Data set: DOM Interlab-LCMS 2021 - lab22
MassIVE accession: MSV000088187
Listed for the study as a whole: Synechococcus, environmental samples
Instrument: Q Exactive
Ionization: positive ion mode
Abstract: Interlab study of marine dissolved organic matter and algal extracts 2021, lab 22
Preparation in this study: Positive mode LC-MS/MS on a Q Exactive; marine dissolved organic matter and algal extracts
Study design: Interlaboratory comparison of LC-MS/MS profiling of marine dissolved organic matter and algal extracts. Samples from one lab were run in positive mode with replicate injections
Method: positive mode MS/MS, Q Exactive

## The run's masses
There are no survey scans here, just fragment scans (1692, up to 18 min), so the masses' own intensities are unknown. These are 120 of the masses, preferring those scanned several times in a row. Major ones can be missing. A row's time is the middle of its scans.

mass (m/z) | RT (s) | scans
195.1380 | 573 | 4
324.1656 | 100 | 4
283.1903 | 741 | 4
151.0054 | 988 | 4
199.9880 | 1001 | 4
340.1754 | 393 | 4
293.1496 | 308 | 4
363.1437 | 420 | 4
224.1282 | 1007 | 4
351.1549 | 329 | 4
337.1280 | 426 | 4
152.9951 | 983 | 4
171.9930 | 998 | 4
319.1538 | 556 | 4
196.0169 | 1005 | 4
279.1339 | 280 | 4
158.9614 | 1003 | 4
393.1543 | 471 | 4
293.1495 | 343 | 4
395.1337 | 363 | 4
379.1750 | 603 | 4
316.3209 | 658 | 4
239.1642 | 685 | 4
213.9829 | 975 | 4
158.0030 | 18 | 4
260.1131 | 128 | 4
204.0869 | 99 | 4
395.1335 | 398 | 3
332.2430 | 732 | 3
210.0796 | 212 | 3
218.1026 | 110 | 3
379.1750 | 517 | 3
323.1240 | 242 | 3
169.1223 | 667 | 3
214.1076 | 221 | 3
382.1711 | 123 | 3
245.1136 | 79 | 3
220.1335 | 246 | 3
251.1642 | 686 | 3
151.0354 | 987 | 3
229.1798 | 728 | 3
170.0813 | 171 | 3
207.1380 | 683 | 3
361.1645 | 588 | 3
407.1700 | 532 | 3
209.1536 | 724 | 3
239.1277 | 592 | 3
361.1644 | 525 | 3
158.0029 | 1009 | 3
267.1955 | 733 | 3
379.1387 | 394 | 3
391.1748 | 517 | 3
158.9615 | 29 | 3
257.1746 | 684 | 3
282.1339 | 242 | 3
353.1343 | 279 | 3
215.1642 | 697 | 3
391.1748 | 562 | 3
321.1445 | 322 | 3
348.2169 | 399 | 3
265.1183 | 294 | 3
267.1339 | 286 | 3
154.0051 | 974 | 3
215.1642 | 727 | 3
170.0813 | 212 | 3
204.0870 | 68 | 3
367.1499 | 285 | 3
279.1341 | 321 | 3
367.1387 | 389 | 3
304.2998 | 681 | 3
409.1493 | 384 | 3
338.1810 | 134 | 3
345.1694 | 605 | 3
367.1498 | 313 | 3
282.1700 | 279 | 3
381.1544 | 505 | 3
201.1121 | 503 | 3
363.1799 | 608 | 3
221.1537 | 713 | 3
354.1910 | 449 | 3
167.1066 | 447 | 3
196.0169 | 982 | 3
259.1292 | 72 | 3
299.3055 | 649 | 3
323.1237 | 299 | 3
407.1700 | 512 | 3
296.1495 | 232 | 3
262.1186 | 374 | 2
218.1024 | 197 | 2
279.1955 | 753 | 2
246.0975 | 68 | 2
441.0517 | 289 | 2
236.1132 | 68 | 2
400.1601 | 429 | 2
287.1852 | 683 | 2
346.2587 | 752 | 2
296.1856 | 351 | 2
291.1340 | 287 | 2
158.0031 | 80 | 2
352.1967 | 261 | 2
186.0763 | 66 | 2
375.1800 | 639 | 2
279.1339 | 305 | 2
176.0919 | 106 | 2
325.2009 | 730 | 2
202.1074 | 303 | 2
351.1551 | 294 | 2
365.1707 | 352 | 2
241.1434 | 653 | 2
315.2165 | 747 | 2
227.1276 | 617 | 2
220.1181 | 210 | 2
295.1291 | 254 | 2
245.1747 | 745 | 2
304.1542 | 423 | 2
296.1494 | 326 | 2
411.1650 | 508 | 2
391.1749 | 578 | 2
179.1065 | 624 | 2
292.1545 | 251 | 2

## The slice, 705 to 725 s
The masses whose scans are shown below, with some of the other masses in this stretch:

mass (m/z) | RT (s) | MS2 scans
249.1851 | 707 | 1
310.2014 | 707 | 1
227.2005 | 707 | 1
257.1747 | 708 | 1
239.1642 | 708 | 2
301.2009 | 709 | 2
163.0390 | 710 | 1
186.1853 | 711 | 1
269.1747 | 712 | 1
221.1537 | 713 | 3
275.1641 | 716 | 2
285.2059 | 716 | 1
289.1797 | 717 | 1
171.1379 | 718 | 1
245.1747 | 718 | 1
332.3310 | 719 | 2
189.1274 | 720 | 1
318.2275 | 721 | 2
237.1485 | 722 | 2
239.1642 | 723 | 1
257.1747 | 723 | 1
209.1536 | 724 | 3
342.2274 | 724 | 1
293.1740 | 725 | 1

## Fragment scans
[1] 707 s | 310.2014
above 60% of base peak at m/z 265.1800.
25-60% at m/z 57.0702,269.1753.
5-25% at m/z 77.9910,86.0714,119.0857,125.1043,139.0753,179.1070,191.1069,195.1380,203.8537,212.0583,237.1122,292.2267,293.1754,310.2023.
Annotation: Composition C17H28NO4+; not identified further. Estimated probability 0.99.
Fragment ions:
57.0702 C4H9+
119.0857 C9H11+
139.0753 C8H11O2+
179.1070 C11H15O2+
191.1069 C12H15O2+
195.1380 C12H19O2+
237.1122 C13H17O4+
265.1800 C16H25O3+
269.1753 C15H25O4+
293.1754 C17H25O4+
310.2023 C17H28NO4+ precursor

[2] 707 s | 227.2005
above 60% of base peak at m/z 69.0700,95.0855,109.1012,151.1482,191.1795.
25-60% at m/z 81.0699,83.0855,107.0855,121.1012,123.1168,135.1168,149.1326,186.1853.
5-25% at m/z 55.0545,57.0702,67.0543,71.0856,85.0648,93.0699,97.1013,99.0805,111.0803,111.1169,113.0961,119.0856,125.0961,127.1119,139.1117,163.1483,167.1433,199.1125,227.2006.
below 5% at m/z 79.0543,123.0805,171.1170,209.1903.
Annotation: Ion C14H27O2+, likely [M+H]+ of C14H26O2; structure open. Estimated probability 0.95.
Fragment ions:
55.0545 C4H7+
57.0702 C4H9+
67.0543 C5H7+
69.0700 C5H9+
71.0856 C5H11+
79.0543 C6H7+
81.0699 C6H9+
83.0855 C6H11+
85.0648 C5H9O+
93.0699 C7H9+
95.0855 C7H11+
97.1013 C7H13+
99.0805 C6H11O+
107.0855 C8H11+
109.1012 C8H13+
111.0803 C7H11O+
111.1169 C8H15+
113.0961 C7H13O+
119.0856 C9H11+
121.1012 C9H13+
123.0805 C8H11O+
123.1168 C9H15+
125.0961 C8H13O+
127.1119 C8H15O+
139.1117 C9H15O+
149.1326 C11H17+
151.1482 C11H19+
163.1483 C12H19+
167.1433 C11H19O+
191.1795 C14H23+
209.1903 C14H25O+
227.2006 C14H27O2+ precursor

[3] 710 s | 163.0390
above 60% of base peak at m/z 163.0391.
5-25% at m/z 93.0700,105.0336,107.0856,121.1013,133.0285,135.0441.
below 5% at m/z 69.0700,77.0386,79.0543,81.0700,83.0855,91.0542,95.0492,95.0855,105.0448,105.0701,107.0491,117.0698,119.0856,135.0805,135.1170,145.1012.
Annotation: Composition C9H7O3+; not identified further. Estimated probability 0.99.
Fragment ions:
77.0386 C6H5+
79.0543 C6H7+
91.0542 C7H7+
105.0336 C7H5O+
133.0285 C8H5O2+
135.0441 C8H7O2+
163.0391 C9H7O3+ precursor

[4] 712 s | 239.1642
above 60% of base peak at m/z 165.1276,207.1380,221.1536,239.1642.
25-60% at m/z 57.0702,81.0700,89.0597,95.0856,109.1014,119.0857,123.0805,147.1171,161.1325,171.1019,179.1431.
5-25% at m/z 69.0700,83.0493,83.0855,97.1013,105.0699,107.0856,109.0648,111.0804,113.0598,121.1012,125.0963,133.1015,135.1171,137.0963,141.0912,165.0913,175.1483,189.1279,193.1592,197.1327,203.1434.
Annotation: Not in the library, but it fragments like Methyl jasmonate (CCC=CCC1C(=O)CCC1CC(=O)OC) offset by +14.0157 = +CH2. 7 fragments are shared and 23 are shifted. So [M+H]+ of C14H22O3. The formula is firmer than the structure.
Fragment ions:
57.0702 C4H9+
69.0700 C5H9+
81.0700 C6H9+
83.0493 C5H7O+
83.0855 C6H11+
95.0856 C7H11+
97.1013 C7H13+
105.0699 C8H9+
107.0856 C8H11+
109.0648 C7H9O+
109.1014 C8H13+
111.0804 C7H11O+
119.0857 C9H11+
121.1012 C9H13+
123.0805 C8H11O+
125.0963 C8H13O+
133.1015 C10H13+
135.1171 C10H15+
137.0963 C9H13O+
147.1171 C11H15+
161.1325 C12H17+
165.0913 C10H13O2+
165.1276 C11H17O+
175.1483 C13H19+
179.1431 C12H19O+
189.1279 C13H17O+
203.1434 C14H19O+
207.1380 C13H19O2+
221.1536 C14H21O2+
239.1642 C14H23O3+ precursor

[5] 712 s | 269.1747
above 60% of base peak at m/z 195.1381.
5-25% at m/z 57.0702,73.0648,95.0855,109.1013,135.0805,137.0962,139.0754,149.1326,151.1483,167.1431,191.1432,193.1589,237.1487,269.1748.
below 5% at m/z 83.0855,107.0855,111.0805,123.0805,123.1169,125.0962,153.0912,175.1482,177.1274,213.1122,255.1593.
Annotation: Composition C15H25O4+; not identified further. May be an in-source fragment. Estimated probability 1.00.
Fragment ions:
57.0702 C4H9+
73.0648 C4H9O+
95.0855 C7H11+
107.0855 C8H11+
109.1013 C8H13+
125.0962 C8H13O+
135.0805 C9H11O+
137.0962 C9H13O+
139.0754 C8H11O2+
149.1326 C11H17+
151.1483 C11H19+
167.1431 C11H19O+
175.1482 C13H19+
191.1432 C13H19O+
193.1589 C13H21O+
195.1381 C12H19O2+
237.1487 C14H21O3+
269.1748 C15H25O4+ precursor

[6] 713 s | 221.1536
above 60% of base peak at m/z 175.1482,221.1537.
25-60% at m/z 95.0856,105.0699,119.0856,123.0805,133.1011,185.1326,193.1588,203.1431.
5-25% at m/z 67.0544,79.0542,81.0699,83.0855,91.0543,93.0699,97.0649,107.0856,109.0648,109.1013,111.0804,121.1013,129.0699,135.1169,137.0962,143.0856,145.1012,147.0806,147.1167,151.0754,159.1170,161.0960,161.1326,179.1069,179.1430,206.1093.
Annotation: Composition C14H21O2+; not identified further. Estimated probability 1.00.
Fragment ions:
67.0544 C5H7+
79.0542 C6H7+
81.0699 C6H9+
83.0855 C6H11+
91.0543 C7H7+
93.0699 C7H9+
95.0856 C7H11+
97.0649 C6H9O+
105.0699 C8H9+
107.0856 C8H11+
109.0648 C7H9O+
109.1013 C8H13+
111.0804 C7H11O+
119.0856 C9H11+
121.1013 C9H13+
123.0805 C8H11O+
133.1011 C10H13+
135.1169 C10H15+
137.0962 C9H13O+
143.0856 C11H11+
145.1012 C11H13+
147.0806 C10H11O+
147.1167 C11H15+
151.0754 C9H11O2+
159.1170 C12H15+
161.0960 C11H13O+
161.1326 C12H17+
175.1482 C13H19+
179.1069 C11H15O2+
179.1430 C12H19O+
185.1326 C14H17+
193.1588 C13H21O+
203.1431 C14H19O+
221.1537 C14H21O2+ precursor

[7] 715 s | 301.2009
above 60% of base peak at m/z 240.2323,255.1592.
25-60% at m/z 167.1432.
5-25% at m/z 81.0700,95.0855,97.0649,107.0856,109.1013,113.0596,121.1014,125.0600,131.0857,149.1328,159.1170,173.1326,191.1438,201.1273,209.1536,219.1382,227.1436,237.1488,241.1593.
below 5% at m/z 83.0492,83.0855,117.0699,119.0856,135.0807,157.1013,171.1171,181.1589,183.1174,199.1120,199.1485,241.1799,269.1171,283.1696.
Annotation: Ion C16H29O5+, likely [M+H]+ of C16H28O5; structure open. Estimated probability 0.83.
Fragment ions:
81.0700 C6H9+
83.0492 C5H7O+
83.0855 C6H11+
95.0855 C7H11+
97.0649 C6H9O+
107.0856 C8H11+
109.1013 C8H13+
113.0596 C6H9O2+
121.1014 C9H13+
125.0600 C7H9O2+
131.0857 C10H11+
149.1328 C11H17+
159.1170 C12H15+
167.1432 C11H19O+
171.1171 C13H15+
173.1326 C13H17+
181.1589 C12H21O+
191.1438 C13H19O+
201.1273 C14H17O+
209.1536 C13H21O2+
219.1382 C14H19O2+
237.1488 C14H21O3+
241.1799 C14H25O3+
255.1592 C14H23O4+

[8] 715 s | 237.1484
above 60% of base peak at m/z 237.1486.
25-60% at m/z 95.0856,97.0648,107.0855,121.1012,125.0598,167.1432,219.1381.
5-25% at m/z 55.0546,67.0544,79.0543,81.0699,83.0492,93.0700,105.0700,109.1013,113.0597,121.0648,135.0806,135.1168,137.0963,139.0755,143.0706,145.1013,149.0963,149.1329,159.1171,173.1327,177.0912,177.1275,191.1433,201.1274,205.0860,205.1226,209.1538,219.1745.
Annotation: Composition C14H21O3+; not identified further. May be an in-source fragment. Estimated probability 1.00.
Fragment ions:
55.0546 C4H7+
67.0544 C5H7+
79.0543 C6H7+
81.0699 C6H9+
83.0492 C5H7O+
93.0700 C7H9+
95.0856 C7H11+
97.0648 C6H9O+
105.0700 C8H9+
107.0855 C8H11+
109.1013 C8H13+
113.0597 C6H9O2+
121.0648 C8H9O+
121.1012 C9H13+
125.0598 C7H9O2+
135.0806 C9H11O+
135.1168 C10H15+
137.0963 C9H13O+
139.0755 C8H11O2+
143.0706 C7H11O3+
145.1013 C11H13+
149.0963 C10H13O+
149.1329 C11H17+
159.1171 C12H15+
167.1432 C11H19O+
173.1327 C13H17+
177.0912 C11H13O2+
177.1275 C12H17O+
191.1433 C13H19O+
201.1274 C14H17O+
205.1226 C13H17O2+
209.1538 C13H21O2+
219.1381 C14H19O2+
237.1486 C14H21O3+ precursor

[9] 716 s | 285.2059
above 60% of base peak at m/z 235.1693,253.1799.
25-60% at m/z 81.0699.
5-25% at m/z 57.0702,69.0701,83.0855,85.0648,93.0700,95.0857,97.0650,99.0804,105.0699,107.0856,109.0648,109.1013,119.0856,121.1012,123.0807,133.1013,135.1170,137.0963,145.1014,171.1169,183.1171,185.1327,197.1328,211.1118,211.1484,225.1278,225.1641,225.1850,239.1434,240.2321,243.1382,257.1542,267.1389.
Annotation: Ion C16H29O4+, likely [M+H]+ of C16H28O4; structure open. Estimated probability 0.79.
Fragment ions:
57.0702 C4H9+
69.0701 C5H9+
81.0699 C6H9+
83.0855 C6H11+
85.0648 C5H9O+
93.0700 C7H9+
95.0857 C7H11+
97.0650 C6H9O+
99.0804 C6H11O+
105.0699 C8H9+
107.0856 C8H11+
109.0648 C7H9O+
109.1013 C8H13+
119.0856 C9H11+
121.1012 C9H13+
123.0807 C8H11O+
133.1013 C10H13+
135.1170 C10H15+
137.0963 C9H13O+
145.1014 C11H13+
171.1169 C13H15+
183.1171 C14H15+
185.1327 C14H17+
197.1328 C15H17+
225.1850 C14H25O2+
235.1693 C15H23O2+
253.1799 C15H25O3+

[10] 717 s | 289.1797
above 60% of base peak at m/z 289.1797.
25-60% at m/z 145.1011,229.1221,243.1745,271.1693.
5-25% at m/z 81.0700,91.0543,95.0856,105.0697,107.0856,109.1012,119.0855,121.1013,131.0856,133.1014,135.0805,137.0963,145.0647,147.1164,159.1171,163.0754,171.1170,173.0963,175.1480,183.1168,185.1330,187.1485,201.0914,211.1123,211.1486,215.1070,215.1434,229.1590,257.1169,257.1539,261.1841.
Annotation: Composition C18H25O3+; not identified further. Estimated probability 0.99.
Fragment ions:
81.0700 C6H9+
91.0543 C7H7+
95.0856 C7H11+
105.0697 C8H9+
107.0856 C8H11+
109.1012 C8H13+
119.0855 C9H11+
121.1013 C9H13+
131.0856 C10H11+
133.1014 C10H13+
135.0805 C9H11O+
137.0963 C9H13O+
145.0647 C10H9O+
145.1011 C11H13+
147.1164 C11H15+
159.1171 C12H15+
163.0754 C10H11O2+
171.1170 C13H15+
173.0963 C12H13O+
175.1480 C13H19+
183.1168 C14H15+
185.1330 C14H17+
187.1485 C14H19+
201.0914 C13H13O2+
211.1123 C15H15O+
211.1486 C16H19+
215.1070 C14H15O2+
215.1434 C15H19O+
229.1221 C15H17O2+
229.1590 C16H21O+
243.1745 C17H23O+
257.1539 C17H21O2+
261.1841 C17H25O2+
271.1693 C18H23O2+
289.1797 C18H25O3+ precursor

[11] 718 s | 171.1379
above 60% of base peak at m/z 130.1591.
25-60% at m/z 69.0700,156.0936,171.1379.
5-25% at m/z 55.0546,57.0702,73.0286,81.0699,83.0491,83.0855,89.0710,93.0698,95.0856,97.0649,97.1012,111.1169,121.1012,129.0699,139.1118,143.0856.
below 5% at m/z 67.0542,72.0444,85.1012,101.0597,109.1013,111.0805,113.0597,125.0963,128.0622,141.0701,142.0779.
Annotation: Composition C10H19O2+; not identified further.

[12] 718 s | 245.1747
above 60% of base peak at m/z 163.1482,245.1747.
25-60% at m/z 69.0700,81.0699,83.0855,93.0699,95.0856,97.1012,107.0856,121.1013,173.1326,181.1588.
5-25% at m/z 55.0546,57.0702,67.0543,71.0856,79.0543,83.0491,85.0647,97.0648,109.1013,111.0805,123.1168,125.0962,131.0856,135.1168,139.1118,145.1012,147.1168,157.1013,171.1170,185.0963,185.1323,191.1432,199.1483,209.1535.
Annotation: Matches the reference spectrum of Brassylic acid. Formula C13H24O4, ion [M+H]+, structure O=C(O)CCCCCCCCCCCC(=O)O. In shorthand, FA 13:1;O2. The spectrum does not place double bonds or branches. Class: Lipids and lipid-like molecules / Fatty Acyls.
Fragment ions:
55.0546 C4H7+
57.0702 C4H9+
67.0543 C5H7+
69.0700 C5H9+
71.0856 C5H11+
79.0543 C6H7+
81.0699 C6H9+
83.0491 C5H7O+
83.0855 C6H11+
85.0647 C5H9O+
93.0699 C7H9+
95.0856 C7H11+
97.0648 C6H9O+
97.1012 C7H13+
107.0856 C8H11+
109.1013 C8H13+
111.0805 C7H11O+
121.1013 C9H13+
123.1168 C9H15+
125.0962 C8H13O+
131.0856 C10H11+
135.1168 C10H15+
139.1118 C9H15O+
147.1168 C11H15+
163.1482 C12H19+
173.1326 C13H17+
181.1588 C12H21O+
191.1432 C13H19O+
209.1535 C13H21O2+
245.1747 C13H25O4+ precursor

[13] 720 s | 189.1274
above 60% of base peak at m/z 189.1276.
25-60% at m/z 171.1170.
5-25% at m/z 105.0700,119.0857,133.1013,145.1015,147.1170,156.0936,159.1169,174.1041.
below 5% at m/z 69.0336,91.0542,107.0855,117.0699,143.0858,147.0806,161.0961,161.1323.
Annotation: Composition C13H17O+; not identified further. Estimated probability 1.00.
Fragment ions:
91.0542 C7H7+
105.0700 C8H9+
119.0857 C9H11+
133.1013 C10H13+
143.0858 C11H11+
145.1015 C11H13+
147.0806 C10H11O+
147.1170 C11H15+
156.0936 C12H12+•
159.1169 C12H15+
161.0961 C11H13O+
171.1170 C13H15+
189.1276 C13H17O+ precursor

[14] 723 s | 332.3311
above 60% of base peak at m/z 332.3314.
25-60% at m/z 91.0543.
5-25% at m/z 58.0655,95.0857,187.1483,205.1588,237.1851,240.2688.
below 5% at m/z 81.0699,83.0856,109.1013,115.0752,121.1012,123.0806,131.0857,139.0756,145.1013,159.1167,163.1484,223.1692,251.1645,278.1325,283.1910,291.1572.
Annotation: Tentatively Benzyl-dimethyl-tetradecylammonium, CCCCCCCCCCCCCC[N+](C)(C)Cc1ccccc1 or a related isomer (C23H42N, [M]+). Estimated probability 0.57.
Fragment ions:
58.0655 C3H8N+
81.0699 C6H9+
91.0543 C7H7+
95.0857 C7H11+
109.1013 C8H13+
240.2688 C16H34N+
332.3314 C23H42N+ precursor

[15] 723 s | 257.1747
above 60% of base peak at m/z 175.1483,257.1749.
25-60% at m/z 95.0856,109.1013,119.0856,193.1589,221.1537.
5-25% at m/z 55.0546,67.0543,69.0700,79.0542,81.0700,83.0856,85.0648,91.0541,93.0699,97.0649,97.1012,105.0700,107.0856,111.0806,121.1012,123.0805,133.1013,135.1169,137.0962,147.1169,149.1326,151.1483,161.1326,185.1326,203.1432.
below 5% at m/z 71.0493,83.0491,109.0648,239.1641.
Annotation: Composition C14H25O4+; not identified further. Estimated probability 1.00. Class: Fatty Acyls.
Fragment ions:
55.0546 C4H7+
67.0543 C5H7+
69.0700 C5H9+
71.0493 C4H7O+
79.0542 C6H7+
81.0700 C6H9+
83.0491 C5H7O+
83.0856 C6H11+
85.0648 C5H9O+
91.0541 C7H7+
93.0699 C7H9+
95.0856 C7H11+
97.0649 C6H9O+
97.1012 C7H13+
105.0700 C8H9+
107.0856 C8H11+
109.0648 C7H9O+
109.1013 C8H13+
111.0806 C7H11O+
119.0856 C9H11+
121.1012 C9H13+
123.0805 C8H11O+
133.1013 C10H13+
135.1169 C10H15+
137.0962 C9H13O+
147.1169 C11H15+
149.1326 C11H17+
151.1483 C11H19+
161.1326 C12H17+
175.1483 C13H19+
185.1326 C14H17+
193.1589 C13H21O+
203.1432 C14H19O+
221.1537 C14H21O2+
239.1641 C14H23O3+
257.1749 C14H25O4+ precursor

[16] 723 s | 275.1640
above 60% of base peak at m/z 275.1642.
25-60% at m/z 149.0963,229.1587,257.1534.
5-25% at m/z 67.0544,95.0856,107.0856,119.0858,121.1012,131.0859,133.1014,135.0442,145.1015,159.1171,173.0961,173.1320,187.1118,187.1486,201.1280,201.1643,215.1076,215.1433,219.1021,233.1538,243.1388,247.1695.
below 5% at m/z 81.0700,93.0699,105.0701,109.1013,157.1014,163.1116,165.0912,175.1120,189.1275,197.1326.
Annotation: Composition C17H23O3+; not identified further. Estimated probability 1.00.
Fragment ions:
67.0544 C5H7+
81.0700 C6H9+
93.0699 C7H9+
95.0856 C7H11+
105.0701 C8H9+
107.0856 C8H11+
109.1013 C8H13+
119.0858 C9H11+
121.1012 C9H13+
131.0859 C10H11+
133.1014 C10H13+
135.0442 C8H7O2+
145.1015 C11H13+
149.0963 C10H13O+
157.1014 C12H13+
159.1171 C12H15+
163.1116 C11H15O+
165.0912 C10H13O2+
173.0961 C12H13O+
173.1320 C13H17+
175.1120 C12H15O+
187.1118 C13H15O+
187.1486 C14H19+
189.1275 C13H17O+
197.1326 C15H17+
201.1280 C14H17O+
201.1643 C15H21+
215.1076 C14H15O2+
215.1433 C15H19O+
219.1021 C13H15O3+
229.1587 C16H21O+
233.1538 C15H21O2+
243.1388 C16H19O2+
247.1695 C16H23O2+
257.1534 C17H21O2+
275.1642 C17H23O3+ precursor

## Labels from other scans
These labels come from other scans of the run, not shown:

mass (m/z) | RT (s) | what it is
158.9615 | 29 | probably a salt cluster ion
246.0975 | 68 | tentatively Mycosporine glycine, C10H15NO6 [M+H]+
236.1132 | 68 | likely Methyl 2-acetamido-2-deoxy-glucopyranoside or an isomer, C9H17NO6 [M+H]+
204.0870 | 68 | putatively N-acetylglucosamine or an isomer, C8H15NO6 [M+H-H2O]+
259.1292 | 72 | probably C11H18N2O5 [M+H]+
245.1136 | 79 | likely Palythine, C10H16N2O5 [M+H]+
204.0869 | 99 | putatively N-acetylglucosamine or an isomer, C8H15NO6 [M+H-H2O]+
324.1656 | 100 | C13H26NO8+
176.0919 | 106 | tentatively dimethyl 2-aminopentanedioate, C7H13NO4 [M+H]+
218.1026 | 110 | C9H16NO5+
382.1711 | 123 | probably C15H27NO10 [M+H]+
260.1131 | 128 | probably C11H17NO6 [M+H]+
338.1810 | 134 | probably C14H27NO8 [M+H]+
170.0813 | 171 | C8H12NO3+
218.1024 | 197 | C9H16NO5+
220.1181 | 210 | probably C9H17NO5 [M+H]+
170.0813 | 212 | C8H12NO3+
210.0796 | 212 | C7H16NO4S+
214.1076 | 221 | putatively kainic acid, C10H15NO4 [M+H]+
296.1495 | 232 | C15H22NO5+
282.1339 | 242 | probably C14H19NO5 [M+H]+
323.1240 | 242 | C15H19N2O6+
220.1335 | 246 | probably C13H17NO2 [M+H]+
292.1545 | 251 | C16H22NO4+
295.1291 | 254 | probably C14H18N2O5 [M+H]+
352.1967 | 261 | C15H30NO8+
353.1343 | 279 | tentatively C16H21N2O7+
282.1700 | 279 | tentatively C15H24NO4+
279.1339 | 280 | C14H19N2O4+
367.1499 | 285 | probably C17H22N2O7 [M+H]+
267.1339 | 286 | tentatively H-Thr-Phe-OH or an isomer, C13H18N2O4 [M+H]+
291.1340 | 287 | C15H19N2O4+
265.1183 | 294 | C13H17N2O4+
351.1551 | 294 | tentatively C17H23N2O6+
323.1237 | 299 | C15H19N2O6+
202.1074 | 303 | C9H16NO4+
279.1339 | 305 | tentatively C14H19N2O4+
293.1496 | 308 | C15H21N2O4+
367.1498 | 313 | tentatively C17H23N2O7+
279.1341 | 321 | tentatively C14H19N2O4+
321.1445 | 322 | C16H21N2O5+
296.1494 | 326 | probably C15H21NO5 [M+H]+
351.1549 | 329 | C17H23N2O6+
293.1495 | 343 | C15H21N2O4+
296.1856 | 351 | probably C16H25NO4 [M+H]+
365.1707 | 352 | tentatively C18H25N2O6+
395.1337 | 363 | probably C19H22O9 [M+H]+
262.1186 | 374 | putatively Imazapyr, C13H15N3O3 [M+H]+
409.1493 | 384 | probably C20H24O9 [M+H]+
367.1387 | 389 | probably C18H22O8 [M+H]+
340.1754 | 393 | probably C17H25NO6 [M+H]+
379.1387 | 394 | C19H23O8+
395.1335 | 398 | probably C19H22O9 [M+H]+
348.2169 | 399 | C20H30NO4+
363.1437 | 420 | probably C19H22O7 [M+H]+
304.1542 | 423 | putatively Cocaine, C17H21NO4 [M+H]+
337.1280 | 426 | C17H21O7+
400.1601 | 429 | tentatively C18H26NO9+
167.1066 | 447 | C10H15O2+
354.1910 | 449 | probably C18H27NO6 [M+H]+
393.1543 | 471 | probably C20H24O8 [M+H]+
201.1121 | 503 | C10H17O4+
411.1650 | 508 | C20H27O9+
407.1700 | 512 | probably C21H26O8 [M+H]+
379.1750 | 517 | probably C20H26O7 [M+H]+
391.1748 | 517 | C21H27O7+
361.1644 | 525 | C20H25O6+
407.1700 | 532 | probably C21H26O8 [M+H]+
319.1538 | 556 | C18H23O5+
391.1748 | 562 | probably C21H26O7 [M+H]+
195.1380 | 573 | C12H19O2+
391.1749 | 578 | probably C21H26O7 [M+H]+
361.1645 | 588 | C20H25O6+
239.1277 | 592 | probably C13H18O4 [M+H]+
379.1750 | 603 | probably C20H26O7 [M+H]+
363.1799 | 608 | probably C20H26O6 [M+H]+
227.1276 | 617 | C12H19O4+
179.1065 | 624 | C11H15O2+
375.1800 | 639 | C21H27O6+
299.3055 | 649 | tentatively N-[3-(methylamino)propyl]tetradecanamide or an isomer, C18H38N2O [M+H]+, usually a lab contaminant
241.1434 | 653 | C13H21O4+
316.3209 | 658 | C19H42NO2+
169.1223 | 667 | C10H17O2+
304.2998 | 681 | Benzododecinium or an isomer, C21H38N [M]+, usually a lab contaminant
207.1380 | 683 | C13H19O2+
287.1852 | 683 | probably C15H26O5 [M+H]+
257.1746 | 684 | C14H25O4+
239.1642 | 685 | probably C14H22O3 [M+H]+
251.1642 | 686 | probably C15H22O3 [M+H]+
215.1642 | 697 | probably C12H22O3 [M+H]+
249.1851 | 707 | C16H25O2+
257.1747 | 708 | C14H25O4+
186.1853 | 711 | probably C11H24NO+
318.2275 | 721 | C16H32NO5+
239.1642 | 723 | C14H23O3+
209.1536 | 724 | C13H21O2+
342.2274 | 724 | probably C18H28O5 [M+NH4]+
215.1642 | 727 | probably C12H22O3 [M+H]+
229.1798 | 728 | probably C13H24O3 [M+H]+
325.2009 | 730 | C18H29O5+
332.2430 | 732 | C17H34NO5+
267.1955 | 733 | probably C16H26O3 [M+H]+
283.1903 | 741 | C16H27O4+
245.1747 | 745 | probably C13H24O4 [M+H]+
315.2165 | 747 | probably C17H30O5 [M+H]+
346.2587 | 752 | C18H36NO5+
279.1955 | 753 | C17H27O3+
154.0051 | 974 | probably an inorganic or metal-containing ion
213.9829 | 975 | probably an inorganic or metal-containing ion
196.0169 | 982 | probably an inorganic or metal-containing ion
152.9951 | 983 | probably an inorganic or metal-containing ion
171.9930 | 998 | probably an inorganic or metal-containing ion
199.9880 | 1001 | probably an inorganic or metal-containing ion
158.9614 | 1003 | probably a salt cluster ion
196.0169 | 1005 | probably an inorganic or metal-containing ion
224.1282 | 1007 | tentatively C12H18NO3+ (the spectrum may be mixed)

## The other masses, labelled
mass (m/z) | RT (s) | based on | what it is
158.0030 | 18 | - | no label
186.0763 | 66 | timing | probably [M+H-2H2O]+ of the molecule that gives 204.0870 (putatively N-acetylglucosamine or an isomer)
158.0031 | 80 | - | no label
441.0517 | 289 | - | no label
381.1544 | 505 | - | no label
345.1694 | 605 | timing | probably [M+H-H2O]+ of the molecule that gives 363.1799 (C20H26O6)
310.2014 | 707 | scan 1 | C17H28NO4+
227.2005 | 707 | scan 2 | probably C14H26O2 [M+H]+
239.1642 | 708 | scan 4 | probably C14H22O3 [M+H]+
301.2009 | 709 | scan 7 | probably C16H28O5 [M+H]+
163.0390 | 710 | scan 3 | C9H7O3+
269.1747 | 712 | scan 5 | C15H25O4+
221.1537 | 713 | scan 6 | C14H21O2+
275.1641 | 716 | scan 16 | C17H23O3+
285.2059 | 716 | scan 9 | probably C16H28O4 [M+H]+
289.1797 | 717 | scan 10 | C18H25O3+
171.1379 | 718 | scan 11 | probably C10H19O2+
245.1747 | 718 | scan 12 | putatively Brassylic acid or an isomer, C13H24O4 [M+H]+, usually a lab contaminant
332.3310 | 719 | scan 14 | tentatively Benzyl-dimethyl-tetradecylammonium or an isomer, C23H42N [M]+, usually a lab contaminant
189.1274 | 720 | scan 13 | C13H17O+
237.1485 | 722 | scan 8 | C14H21O3+
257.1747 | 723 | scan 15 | C14H25O4+
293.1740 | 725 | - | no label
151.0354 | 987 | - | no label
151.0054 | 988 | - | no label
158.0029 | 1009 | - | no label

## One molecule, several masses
- At 68 s, 2 masses probably come from one molecule, putatively N-acetylglucosamine or an isomer (C8H15NO6): 204.0870 [M+H-H2O]+ and 186.0763 [M+H-2H2O]+.
- At 608 s, 2 masses probably come from one molecule, C20H26O6: 363.1799 [M+H]+ and 345.1694 [M+H-H2O]+.